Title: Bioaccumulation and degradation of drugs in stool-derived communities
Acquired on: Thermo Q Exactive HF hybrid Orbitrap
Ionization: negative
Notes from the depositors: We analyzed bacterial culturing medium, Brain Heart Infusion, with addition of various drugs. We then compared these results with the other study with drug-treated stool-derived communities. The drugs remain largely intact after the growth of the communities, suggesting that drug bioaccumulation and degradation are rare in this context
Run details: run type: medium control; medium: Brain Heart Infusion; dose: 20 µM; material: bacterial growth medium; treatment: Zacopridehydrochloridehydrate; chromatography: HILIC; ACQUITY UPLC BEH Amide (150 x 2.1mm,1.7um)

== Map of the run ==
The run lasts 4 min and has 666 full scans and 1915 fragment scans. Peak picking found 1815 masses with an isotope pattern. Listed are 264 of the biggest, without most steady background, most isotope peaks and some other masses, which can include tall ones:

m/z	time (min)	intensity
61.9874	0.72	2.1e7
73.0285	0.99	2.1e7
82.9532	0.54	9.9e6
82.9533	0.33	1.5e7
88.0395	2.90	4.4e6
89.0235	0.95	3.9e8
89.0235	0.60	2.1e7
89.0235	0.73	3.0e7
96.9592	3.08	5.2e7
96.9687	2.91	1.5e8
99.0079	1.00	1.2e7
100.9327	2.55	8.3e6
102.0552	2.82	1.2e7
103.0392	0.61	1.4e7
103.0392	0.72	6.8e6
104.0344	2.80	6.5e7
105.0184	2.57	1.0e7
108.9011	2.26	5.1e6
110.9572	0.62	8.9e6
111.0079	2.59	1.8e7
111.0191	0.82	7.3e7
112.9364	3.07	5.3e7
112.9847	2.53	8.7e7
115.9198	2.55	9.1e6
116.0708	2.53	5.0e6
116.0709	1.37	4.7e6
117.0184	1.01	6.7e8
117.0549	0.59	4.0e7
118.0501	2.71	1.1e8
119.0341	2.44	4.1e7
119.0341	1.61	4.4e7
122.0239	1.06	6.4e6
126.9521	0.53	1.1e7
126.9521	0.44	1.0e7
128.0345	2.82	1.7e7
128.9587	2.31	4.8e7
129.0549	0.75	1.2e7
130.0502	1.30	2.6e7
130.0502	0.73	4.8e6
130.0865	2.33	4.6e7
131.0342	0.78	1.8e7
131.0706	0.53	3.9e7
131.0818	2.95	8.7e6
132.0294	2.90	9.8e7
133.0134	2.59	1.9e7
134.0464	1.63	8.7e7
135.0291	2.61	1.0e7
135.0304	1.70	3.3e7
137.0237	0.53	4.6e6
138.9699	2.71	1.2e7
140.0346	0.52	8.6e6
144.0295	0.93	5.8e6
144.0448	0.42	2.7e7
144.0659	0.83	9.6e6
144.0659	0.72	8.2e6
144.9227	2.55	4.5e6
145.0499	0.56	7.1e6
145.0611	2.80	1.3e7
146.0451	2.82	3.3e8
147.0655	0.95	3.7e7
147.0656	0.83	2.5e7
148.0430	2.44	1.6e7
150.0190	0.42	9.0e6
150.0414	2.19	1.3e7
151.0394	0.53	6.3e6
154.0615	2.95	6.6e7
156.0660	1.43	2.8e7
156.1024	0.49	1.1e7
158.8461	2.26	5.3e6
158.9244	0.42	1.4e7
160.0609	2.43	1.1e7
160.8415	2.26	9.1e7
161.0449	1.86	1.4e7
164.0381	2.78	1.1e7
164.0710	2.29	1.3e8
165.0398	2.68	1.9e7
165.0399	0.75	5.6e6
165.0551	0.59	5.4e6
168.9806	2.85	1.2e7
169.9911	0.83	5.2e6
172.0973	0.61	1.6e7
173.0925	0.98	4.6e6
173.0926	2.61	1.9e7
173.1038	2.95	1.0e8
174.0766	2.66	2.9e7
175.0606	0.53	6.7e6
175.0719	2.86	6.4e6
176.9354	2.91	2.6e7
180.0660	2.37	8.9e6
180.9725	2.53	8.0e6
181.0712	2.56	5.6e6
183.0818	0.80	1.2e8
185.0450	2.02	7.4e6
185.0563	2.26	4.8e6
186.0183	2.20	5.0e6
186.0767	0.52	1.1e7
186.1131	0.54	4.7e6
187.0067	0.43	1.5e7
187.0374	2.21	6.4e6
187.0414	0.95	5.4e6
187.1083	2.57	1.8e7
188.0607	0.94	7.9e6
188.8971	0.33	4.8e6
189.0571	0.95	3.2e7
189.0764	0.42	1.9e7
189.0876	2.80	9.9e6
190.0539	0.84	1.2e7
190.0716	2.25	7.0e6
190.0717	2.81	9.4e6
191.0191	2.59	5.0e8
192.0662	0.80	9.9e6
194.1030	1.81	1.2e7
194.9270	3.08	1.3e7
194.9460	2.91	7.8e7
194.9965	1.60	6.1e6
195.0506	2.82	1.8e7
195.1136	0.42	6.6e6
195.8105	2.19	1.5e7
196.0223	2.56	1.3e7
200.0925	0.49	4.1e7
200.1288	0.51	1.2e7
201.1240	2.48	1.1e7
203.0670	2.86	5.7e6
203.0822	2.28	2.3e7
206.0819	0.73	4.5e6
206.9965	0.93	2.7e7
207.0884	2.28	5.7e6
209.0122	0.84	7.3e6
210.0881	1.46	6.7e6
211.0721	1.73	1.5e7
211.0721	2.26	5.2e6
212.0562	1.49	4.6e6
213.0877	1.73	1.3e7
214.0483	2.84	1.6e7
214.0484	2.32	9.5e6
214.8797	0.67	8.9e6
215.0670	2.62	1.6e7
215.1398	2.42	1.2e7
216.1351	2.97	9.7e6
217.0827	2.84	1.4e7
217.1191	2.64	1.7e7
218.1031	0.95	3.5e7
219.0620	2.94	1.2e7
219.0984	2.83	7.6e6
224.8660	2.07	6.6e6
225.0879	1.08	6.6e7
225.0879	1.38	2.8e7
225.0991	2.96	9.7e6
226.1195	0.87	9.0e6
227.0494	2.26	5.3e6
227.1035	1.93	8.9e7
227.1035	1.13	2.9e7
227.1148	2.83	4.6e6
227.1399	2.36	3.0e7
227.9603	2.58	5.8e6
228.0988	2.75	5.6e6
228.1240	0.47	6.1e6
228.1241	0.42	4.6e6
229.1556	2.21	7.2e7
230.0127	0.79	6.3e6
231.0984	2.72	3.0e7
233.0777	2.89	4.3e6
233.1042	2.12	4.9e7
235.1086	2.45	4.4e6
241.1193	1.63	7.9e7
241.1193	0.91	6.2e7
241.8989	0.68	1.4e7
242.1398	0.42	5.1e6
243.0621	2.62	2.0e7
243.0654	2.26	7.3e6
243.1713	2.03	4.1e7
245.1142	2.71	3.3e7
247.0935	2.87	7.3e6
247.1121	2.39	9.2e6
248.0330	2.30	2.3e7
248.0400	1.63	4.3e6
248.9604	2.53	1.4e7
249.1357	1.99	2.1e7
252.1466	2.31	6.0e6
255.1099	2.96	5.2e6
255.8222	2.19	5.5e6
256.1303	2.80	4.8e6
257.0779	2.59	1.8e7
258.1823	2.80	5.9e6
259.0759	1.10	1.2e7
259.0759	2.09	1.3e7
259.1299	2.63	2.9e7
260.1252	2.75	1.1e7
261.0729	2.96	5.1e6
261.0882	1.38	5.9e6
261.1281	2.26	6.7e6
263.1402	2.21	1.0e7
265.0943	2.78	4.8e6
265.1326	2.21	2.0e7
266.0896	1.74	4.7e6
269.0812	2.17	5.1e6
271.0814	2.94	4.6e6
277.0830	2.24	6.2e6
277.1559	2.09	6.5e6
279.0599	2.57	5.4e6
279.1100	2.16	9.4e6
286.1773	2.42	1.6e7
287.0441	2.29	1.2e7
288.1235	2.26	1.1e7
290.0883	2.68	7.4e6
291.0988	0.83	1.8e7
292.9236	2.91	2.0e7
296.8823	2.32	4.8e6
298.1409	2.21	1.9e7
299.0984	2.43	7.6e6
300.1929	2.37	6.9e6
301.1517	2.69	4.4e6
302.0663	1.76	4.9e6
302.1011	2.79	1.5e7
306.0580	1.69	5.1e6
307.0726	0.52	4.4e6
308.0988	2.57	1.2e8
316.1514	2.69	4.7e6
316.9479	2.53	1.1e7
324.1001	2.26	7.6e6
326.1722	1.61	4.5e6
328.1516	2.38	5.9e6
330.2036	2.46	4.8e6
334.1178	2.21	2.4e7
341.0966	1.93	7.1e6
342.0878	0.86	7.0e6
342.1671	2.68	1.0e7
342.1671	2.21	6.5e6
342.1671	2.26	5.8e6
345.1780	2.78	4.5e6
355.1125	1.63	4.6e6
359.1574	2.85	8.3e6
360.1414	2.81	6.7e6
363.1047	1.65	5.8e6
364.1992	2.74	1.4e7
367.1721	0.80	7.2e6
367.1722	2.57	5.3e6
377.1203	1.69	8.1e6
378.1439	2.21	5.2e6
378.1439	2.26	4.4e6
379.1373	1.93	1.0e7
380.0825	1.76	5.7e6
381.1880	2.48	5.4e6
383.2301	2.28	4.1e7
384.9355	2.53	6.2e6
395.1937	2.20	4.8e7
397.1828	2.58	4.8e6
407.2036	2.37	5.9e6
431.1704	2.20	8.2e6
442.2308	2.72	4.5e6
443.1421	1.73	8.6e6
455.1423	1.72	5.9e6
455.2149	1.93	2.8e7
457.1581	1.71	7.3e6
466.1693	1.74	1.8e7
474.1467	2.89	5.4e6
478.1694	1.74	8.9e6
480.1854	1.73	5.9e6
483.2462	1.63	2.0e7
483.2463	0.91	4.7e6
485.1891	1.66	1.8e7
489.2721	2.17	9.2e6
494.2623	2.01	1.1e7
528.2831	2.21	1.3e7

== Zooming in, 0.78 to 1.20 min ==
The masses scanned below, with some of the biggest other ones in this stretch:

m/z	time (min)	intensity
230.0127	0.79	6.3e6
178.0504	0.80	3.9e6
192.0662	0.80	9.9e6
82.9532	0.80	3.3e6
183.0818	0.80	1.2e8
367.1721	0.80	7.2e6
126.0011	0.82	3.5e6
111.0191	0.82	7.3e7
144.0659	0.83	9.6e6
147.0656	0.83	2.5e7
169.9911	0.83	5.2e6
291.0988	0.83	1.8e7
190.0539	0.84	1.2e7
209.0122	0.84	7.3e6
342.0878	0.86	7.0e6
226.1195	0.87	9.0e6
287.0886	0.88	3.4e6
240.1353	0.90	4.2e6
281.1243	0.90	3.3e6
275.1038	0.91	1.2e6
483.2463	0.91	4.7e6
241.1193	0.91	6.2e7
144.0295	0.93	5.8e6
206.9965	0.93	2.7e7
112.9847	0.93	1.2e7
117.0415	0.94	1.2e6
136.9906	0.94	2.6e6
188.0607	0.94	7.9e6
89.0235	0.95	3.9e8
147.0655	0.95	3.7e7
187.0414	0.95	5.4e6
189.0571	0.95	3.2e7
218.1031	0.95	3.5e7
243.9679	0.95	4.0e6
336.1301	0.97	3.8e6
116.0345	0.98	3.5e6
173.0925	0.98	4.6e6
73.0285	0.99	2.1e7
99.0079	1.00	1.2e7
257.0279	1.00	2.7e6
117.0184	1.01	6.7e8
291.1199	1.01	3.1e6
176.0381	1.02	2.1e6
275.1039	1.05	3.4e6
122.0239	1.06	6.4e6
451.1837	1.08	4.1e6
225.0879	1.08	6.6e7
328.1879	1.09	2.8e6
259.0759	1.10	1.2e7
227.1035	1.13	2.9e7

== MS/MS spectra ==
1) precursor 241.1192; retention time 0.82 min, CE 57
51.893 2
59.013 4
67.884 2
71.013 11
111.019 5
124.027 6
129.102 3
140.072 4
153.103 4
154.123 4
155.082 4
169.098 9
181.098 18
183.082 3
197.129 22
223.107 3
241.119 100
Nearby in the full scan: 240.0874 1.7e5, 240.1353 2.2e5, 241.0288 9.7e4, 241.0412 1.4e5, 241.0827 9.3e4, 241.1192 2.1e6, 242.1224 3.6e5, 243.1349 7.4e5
Ion formula C11H17N2O4-; adduct and structure open. Confidence 1.00.
Peaks:
- 241.119 = C11H17N2O4- (precursor)
- 223.107 = C11H15N2O3- (H2O lost)
- 197.129 = C10H17N2O2- (CO2 lost)
- 181.098 = C9H13N2O2- (C2H4O2 lost)
- 169.098 = C8H13N2O2- (C3H4O2 lost)
- 155.082 = C7H11N2O2- (C4H6O2 lost)
- 154.123 = C9H16NO- (C2HNO3 lost)
- 153.103 = C8H13N2O- (C3H4O3 lost)
- 140.072 = C7H10NO2-
- 129.102 = C6H13N2O-
- 111.019 = C4H3N2O2-
- 71.013 = C3H3O2-
- 59.013 = C2H3O2-

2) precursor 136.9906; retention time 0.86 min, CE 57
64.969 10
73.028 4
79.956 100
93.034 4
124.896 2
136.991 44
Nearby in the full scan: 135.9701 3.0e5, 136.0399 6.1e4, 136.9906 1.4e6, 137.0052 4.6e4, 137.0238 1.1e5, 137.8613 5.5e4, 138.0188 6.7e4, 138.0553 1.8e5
Likely formula C3H6O4S ([M-H]-, ion C3H5O4S-). Confidence 0.99.
Possible structures for C3H6O4S [M-H]- (probability):
- 2-oxopropane-1-sulfonic acid, CC(=O)CS(=O)(=O)O 0.12
- oxiran-2-ylmethanesulfonic acid, O=S(=O)(O)CC1CO1 0.04
- none of these 0.84
Peaks:
- 136.991 = C3H5O4S- (precursor)
- 64.969 = HO2S- (C3H4O2 lost)

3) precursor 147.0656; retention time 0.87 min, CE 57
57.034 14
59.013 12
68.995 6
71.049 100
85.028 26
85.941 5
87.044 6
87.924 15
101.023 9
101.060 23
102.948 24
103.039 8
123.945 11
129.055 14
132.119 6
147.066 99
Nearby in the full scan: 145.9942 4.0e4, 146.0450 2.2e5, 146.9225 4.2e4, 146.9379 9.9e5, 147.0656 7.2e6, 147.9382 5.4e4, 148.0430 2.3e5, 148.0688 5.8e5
Ion formula C6H11O4-; adduct and structure open. Confidence 1.00.
Peaks:
- 147.066 = C6H11O4- (precursor)
- 129.055 = C6H9O3- (H2O lost)
- 103.039 = C4H7O3- (C2H4O lost)
- 101.060 = C5H9O2- (CH2O2 lost)
- 101.023 = C4H5O3- (C2H6O lost)
- 87.044 = C4H7O2- (C2H4O2 lost)
- 85.028 = C4H5O2- (C2H6O2 lost)
- 71.049 = C4H7O- (C2H4O3 lost)
- 59.013 = C2H3O2- (C4H8O2 lost)
- 57.034 = C3H5O- (C3H6O3 lost)

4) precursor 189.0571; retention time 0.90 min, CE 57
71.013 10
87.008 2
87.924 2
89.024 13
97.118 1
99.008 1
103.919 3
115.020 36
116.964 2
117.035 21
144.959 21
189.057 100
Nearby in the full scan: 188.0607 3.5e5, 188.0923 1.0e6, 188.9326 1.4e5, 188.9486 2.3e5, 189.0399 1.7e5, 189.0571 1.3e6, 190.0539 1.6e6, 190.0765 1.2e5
No confident match or formula.

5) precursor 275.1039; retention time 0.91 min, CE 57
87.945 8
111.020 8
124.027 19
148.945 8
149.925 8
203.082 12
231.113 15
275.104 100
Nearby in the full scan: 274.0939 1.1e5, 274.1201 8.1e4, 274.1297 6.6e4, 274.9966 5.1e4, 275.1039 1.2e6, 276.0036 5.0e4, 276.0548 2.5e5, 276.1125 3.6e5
Best ion formula, uncertain: C14H15N2O4-. A better scan would help confirm this. Confidence 0.76.
Peaks:
- 275.104 = C14H15N2O4- (precursor)
- 231.113 = C13H15N2O2- (CO2 lost)
- 203.082 = C11H11N2O2- (C3H4O2 lost)
- 111.020 = C4H3N2O2-

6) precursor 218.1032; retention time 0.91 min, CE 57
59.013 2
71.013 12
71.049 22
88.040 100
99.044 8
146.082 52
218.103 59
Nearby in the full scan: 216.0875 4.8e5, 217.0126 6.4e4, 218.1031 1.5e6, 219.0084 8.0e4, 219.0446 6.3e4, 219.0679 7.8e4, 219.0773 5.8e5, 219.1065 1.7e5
C9H17NO5, seen as [M-H]-. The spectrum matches pantothenic acid, CC(C)(CO)C(O)C(=O)NCCC(=O)O (MSI level 2). (Organooxygen compounds).
Peaks:
- 218.103 = C9H16NO5- (precursor)
- 146.082 = C6H12NO3- (*NC(=O)C(O)C(C)(C)CO)
- 99.044 = C5H7O2-
- 88.040 = C3H6NO2-
- 71.049 = C4H7O- (*C(C)(C)CO)
- 71.013 = C3H3O2-
- 59.013 = C2H3O2- acetate or sugar cross-ring ion

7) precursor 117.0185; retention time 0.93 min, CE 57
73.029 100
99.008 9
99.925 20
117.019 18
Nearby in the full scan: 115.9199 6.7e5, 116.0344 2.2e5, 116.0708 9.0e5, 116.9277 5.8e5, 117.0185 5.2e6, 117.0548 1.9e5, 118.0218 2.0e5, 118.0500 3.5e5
Likely Succinic acid, O=C(O)CCC(=O)O (C4H6O4, [M-H]-). Confidence 0.75.
Possible structures for C4H6O4 [M-H]- (probability):
- Succinic acid, O=C(O)CCC(=O)O 0.75
- none of these 0.25
Peaks:
- 117.019 = C4H5O4- (precursor)
- 99.008 = C4H3O3- (H2O lost)
- 73.029 = C3H5O2- (CO2 lost)

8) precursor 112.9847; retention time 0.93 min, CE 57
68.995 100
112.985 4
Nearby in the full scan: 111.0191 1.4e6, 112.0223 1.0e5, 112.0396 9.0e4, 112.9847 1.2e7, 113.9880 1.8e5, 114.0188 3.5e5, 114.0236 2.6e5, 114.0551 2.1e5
[M-H]- of C2HF3O2; best candidate, uncertain: Trifluoroacetic acid, O=C(O)C(F)(F)F. Confidence 0.64.
Possible structures for C2HF3O2 [M-H]- (probability):
- Trifluoroacetic acid, O=C(O)C(F)(F)F 0.64
- none of these 0.36
Peaks:
- 112.985 = C2F3O2- (precursor)
- 68.995 = CF3- (CO2 lost)

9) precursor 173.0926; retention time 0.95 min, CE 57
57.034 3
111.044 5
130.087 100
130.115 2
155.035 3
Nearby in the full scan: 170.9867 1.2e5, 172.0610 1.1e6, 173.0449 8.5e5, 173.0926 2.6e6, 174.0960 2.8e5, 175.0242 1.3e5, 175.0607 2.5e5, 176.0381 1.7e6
Likely formula C7H14N2O3 ([M-H]-, ion C7H13N2O3-). Confidence 0.99. Likely class: Carboxylic acids and derivatives.
Possible structures for C7H14N2O3 [M-H]- (probability):
- CC(C)CC(NC(N)=O)C(=O)O 0.19
- 2-(carbamoylamino)-3-methylpentanoic acid, CCC(C)C(NC(N)=O)C(=O)O 0.15
- none of these 0.66
Peaks:
- 130.087 = C6H12NO2- (HNCO lost)
- 111.044 = C6H7O2- (CH6N2O lost)

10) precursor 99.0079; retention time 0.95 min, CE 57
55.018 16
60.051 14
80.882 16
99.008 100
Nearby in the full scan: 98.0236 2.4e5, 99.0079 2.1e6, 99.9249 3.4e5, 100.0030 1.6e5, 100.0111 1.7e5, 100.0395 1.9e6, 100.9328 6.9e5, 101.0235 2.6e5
Best ion formula, uncertain: C4H3O3-.

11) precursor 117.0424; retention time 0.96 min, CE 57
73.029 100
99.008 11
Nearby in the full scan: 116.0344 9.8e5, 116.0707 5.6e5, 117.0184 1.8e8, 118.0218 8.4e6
Best ion formula, uncertain: C2H5N4O2-. A better scan would help confirm this. Confidence 0.75. The spectrum may be mixed.
Possible structures for C2H6N4O2 [M-H]- (probability):
- Biurea, NC(=O)NNC(N)=O 0.18
- none of these 0.82

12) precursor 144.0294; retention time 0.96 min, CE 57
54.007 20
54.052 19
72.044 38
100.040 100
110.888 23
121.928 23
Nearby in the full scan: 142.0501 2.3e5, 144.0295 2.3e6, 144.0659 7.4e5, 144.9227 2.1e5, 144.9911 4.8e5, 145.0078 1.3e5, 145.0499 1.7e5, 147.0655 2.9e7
Best ion formula, uncertain: C5H6NO4-. Confidence 0.74.
Possible structures for C5H7NO4 [M-H]- (probability):
- 2-formamido-3-oxobutanoic acid, CC(=O)C(NC=O)C(=O)O 0.05
- 2-acetamido-3-oxopropanoic acid, CC(=O)NC(C=O)C(=O)O (in silico) 0.05
- none of these 0.90
Peaks:
- 100.040 = C4H6NO2- (CO2 lost)
- 72.044 = C3H6NO- (C2O3 lost)

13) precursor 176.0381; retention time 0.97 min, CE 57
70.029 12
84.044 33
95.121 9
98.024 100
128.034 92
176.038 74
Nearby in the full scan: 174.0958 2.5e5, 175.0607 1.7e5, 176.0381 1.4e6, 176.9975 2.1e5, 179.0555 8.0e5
Likely N-formyl-l-methionine, CSCCC(NC=O)C(=O)O (C6H11NO3S, [M-H]-). Confidence 0.74. Likely class: Carboxylic acids and derivatives.
Possible structures for C6H11NO3S [M-H]- (probability):
- N-formyl-l-methionine, CSCCC(NC=O)C(=O)O 0.74
- none of these 0.26
Peaks:
- 176.038 = C6H10NO3S- (precursor)
- 128.034 = C5H6NO3- (CH4S lost)
- 98.024 = C4H4NO2- (C2H6OS lost)
- 84.044 = C4H6NO- (C2H4O2S lost)
- 70.029 = C3H4NO-

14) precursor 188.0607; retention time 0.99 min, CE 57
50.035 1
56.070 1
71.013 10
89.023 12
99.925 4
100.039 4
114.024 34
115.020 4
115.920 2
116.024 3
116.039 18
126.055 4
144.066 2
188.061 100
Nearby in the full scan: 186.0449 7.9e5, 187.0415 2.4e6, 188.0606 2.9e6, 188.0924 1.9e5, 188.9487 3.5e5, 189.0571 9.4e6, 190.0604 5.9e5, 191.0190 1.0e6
Unknown.

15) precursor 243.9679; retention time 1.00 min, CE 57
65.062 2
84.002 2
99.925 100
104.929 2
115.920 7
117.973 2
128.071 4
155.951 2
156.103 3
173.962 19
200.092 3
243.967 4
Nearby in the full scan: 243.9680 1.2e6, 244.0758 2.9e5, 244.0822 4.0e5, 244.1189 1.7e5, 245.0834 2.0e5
Reads as inorganic or metal-containing ion. Confidence 0.80.

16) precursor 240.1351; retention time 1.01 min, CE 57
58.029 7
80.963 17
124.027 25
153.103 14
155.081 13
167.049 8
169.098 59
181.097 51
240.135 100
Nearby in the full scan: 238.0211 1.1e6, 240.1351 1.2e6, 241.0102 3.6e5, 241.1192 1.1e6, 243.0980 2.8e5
Tentatively CC(C)CC1NC(=O)C(CCC(N)=O)NC1=O or a related isomer (C11H19N3O3, [M-H]-). Confidence 0.52. Likely class: Carboxylic acids and derivatives.
Peaks:
- 240.135 = C11H18N3O3- (precursor)
- 181.097 = C9H13N2O2- (C2H5NO lost)
- 169.098 = C8H13N2O2- (C3H5NO lost)
- 155.081 = C7H11N2O2- (C4H7NO lost)
- 153.103 = C8H13N2O- (C3H5NO2 lost)
- 58.029 = C2H4NO-

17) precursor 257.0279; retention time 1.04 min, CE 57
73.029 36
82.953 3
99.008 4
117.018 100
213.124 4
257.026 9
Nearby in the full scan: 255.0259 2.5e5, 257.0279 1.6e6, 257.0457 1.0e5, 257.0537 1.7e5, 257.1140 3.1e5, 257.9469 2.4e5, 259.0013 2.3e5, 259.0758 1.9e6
Best ion formula, uncertain: C10H9O8-. A better scan would help confirm this. Confidence 0.69.
Peaks:
- 257.026 = C10H9O8- (precursor)
- 117.018 = C4H5O4-
- 99.008 = C4H3O3-
- 73.029 = C3H5O2-

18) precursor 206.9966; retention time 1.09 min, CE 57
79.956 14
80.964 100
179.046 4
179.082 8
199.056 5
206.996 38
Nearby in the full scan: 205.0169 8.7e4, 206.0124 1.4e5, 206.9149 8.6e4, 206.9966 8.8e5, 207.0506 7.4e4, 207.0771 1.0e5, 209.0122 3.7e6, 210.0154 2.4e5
Likely formula C6H8O6S ([M-H]-, ion C6H7O6S-). Confidence 0.93.
Possible structures for C6H8O6S [M-H]- (probability):
- 2-(2,5-dioxooxolan-3-yl)ethanesulfonic acid, O=C1CC(CCS(=O)(=O)O)C(=O)O1 0.13
- furaneol sulfate, CC1=C(OS(=O)(=O)O)C(=O)C(C)O1 0.08
- none of these 0.79
Peaks:
- 206.996 = C6H7O6S- (precursor)
- 80.964 = HO3S-

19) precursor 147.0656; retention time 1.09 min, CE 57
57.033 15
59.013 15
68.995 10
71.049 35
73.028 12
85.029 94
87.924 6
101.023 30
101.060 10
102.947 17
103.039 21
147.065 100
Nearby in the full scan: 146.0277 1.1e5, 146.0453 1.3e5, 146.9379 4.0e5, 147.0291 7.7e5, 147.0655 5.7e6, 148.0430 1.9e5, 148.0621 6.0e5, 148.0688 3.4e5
Best ion formula, uncertain: C6H11O4-. Confidence 0.88.
Peaks:
- 147.065 = C6H11O4- (precursor)
- 103.039 = C4H7O3- (C2H4O lost)
- 101.060 = C5H9O2- (CH2O2 lost)
- 101.023 = C4H5O3- (C2H6O lost)
- 85.029 = C4H5O2- (C2H6O2 lost)
- 73.028 = C3H5O2- (C3H6O2 lost)
- 71.049 = C4H7O- (C2H4O3 lost)
- 59.013 = C2H3O2- (C4H8O2 lost)
- 57.033 = C3H5O- (C3H6O3 lost)

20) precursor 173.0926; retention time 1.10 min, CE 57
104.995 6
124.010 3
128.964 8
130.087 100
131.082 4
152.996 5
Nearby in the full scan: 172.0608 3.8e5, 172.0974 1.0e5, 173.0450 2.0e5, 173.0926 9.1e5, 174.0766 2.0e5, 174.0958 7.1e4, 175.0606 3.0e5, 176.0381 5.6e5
Likely formula C7H14N2O3 ([M-H]-, ion C7H13N2O3-). Confidence 0.99. Likely class: Carboxylic acids and derivatives.
Peaks:
- 130.087 = C6H12NO2- (HNCO lost)

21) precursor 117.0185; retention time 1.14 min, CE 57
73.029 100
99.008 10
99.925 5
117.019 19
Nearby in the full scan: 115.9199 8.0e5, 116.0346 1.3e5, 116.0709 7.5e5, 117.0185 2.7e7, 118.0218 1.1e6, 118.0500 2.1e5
Likely formula C4H6O4 ([M-H]-, ion C4H5O4-). Confidence 0.99.
Possible structures for C4H6O4 [M-H]- (probability):
- Succinic acid, O=C(O)CCC(=O)O 0.36
- none of these 0.64
Peaks:
- 117.019 = C4H5O4- (precursor)
- 99.008 = C4H3O3- (H2O lost)
- 73.029 = C3H5O2- (CO2 lost)

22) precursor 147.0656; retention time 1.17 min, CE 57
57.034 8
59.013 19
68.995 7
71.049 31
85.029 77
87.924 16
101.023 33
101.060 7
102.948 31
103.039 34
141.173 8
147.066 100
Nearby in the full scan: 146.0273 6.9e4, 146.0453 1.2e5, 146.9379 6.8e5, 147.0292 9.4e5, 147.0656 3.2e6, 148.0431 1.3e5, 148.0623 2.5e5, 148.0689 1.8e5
Best ion formula, uncertain: C6H11O4-. Confidence 0.88.
Peaks:
- 147.066 = C6H11O4- (precursor)
- 103.039 = C4H7O3- (C2H4O lost)
- 101.060 = C5H9O2- (CH2O2 lost)
- 101.023 = C4H5O3- (C2H6O lost)
- 85.029 = C4H5O2- (C2H6O2 lost)
- 71.049 = C4H7O- (C2H4O3 lost)
- 59.013 = C2H3O2- (C4H8O2 lost)
- 57.034 = C3H5O- (C3H6O3 lost)

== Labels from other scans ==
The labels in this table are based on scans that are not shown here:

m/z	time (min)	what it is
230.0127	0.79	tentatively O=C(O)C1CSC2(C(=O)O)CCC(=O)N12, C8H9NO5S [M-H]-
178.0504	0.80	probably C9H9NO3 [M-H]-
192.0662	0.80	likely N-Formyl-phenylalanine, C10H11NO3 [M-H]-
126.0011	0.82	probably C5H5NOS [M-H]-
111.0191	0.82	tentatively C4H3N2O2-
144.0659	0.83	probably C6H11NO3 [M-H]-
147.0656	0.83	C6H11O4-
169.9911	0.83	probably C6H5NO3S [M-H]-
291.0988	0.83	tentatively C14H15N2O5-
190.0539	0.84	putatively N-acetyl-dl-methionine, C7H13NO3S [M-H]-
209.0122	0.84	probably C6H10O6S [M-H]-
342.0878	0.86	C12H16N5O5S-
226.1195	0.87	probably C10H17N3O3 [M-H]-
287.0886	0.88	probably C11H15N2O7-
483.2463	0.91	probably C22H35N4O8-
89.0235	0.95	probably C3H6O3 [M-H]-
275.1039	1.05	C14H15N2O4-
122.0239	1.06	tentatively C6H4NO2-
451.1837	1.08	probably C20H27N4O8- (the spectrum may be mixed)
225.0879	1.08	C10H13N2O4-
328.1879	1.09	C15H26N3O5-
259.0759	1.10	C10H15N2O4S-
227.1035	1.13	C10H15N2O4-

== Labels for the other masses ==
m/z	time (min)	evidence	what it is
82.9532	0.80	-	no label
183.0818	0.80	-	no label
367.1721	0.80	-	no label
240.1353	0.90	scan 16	tentatively CC(C)CC1NC(=O)C(CCC(N)=O)NC1=O or an isomer, C11H19N3O3 [M-H]-
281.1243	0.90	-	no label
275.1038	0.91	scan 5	tentatively C14H15N2O4-
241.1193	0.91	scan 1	C11H17N2O4-
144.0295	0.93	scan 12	tentatively C5H6NO4-
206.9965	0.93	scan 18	probably C6H8O6S [M-H]-
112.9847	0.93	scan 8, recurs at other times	tentatively Trifluoroacetic acid, C2HF3O2 [M-H]-, usually a lab contaminant (perhaps background, or a peak's tail)
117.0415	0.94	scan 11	tentatively C2H5N4O2- (the spectrum may be mixed)
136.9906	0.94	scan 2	probably C3H6O4S [M-H]-
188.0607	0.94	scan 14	no label
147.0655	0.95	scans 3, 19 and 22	C6H11O4-
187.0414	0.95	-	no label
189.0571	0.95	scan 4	no label
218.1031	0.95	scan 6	putatively pantothenic acid, C9H17NO5 [M-H]-
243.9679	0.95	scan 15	probably an inorganic or metal-containing ion
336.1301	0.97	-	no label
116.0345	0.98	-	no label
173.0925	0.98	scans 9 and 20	probably C7H14N2O3 [M-H]-
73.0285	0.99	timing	probably an in-source fragment of the molecule that gives 117.0184 (likely Succinic acid)
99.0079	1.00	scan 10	tentatively C4H3O3-
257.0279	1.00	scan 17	tentatively C10H9O8-
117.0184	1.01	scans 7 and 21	likely Succinic acid, C4H6O4 [M-H]-
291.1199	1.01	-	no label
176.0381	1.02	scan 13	likely N-formyl-l-methionine, C6H11NO3S [M-H]-

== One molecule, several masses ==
- At 1.01 min, 2 masses probably come from one molecule, likely Succinic acid (C4H6O4): 117.0184 [M-H]- and 73.0285 fragment.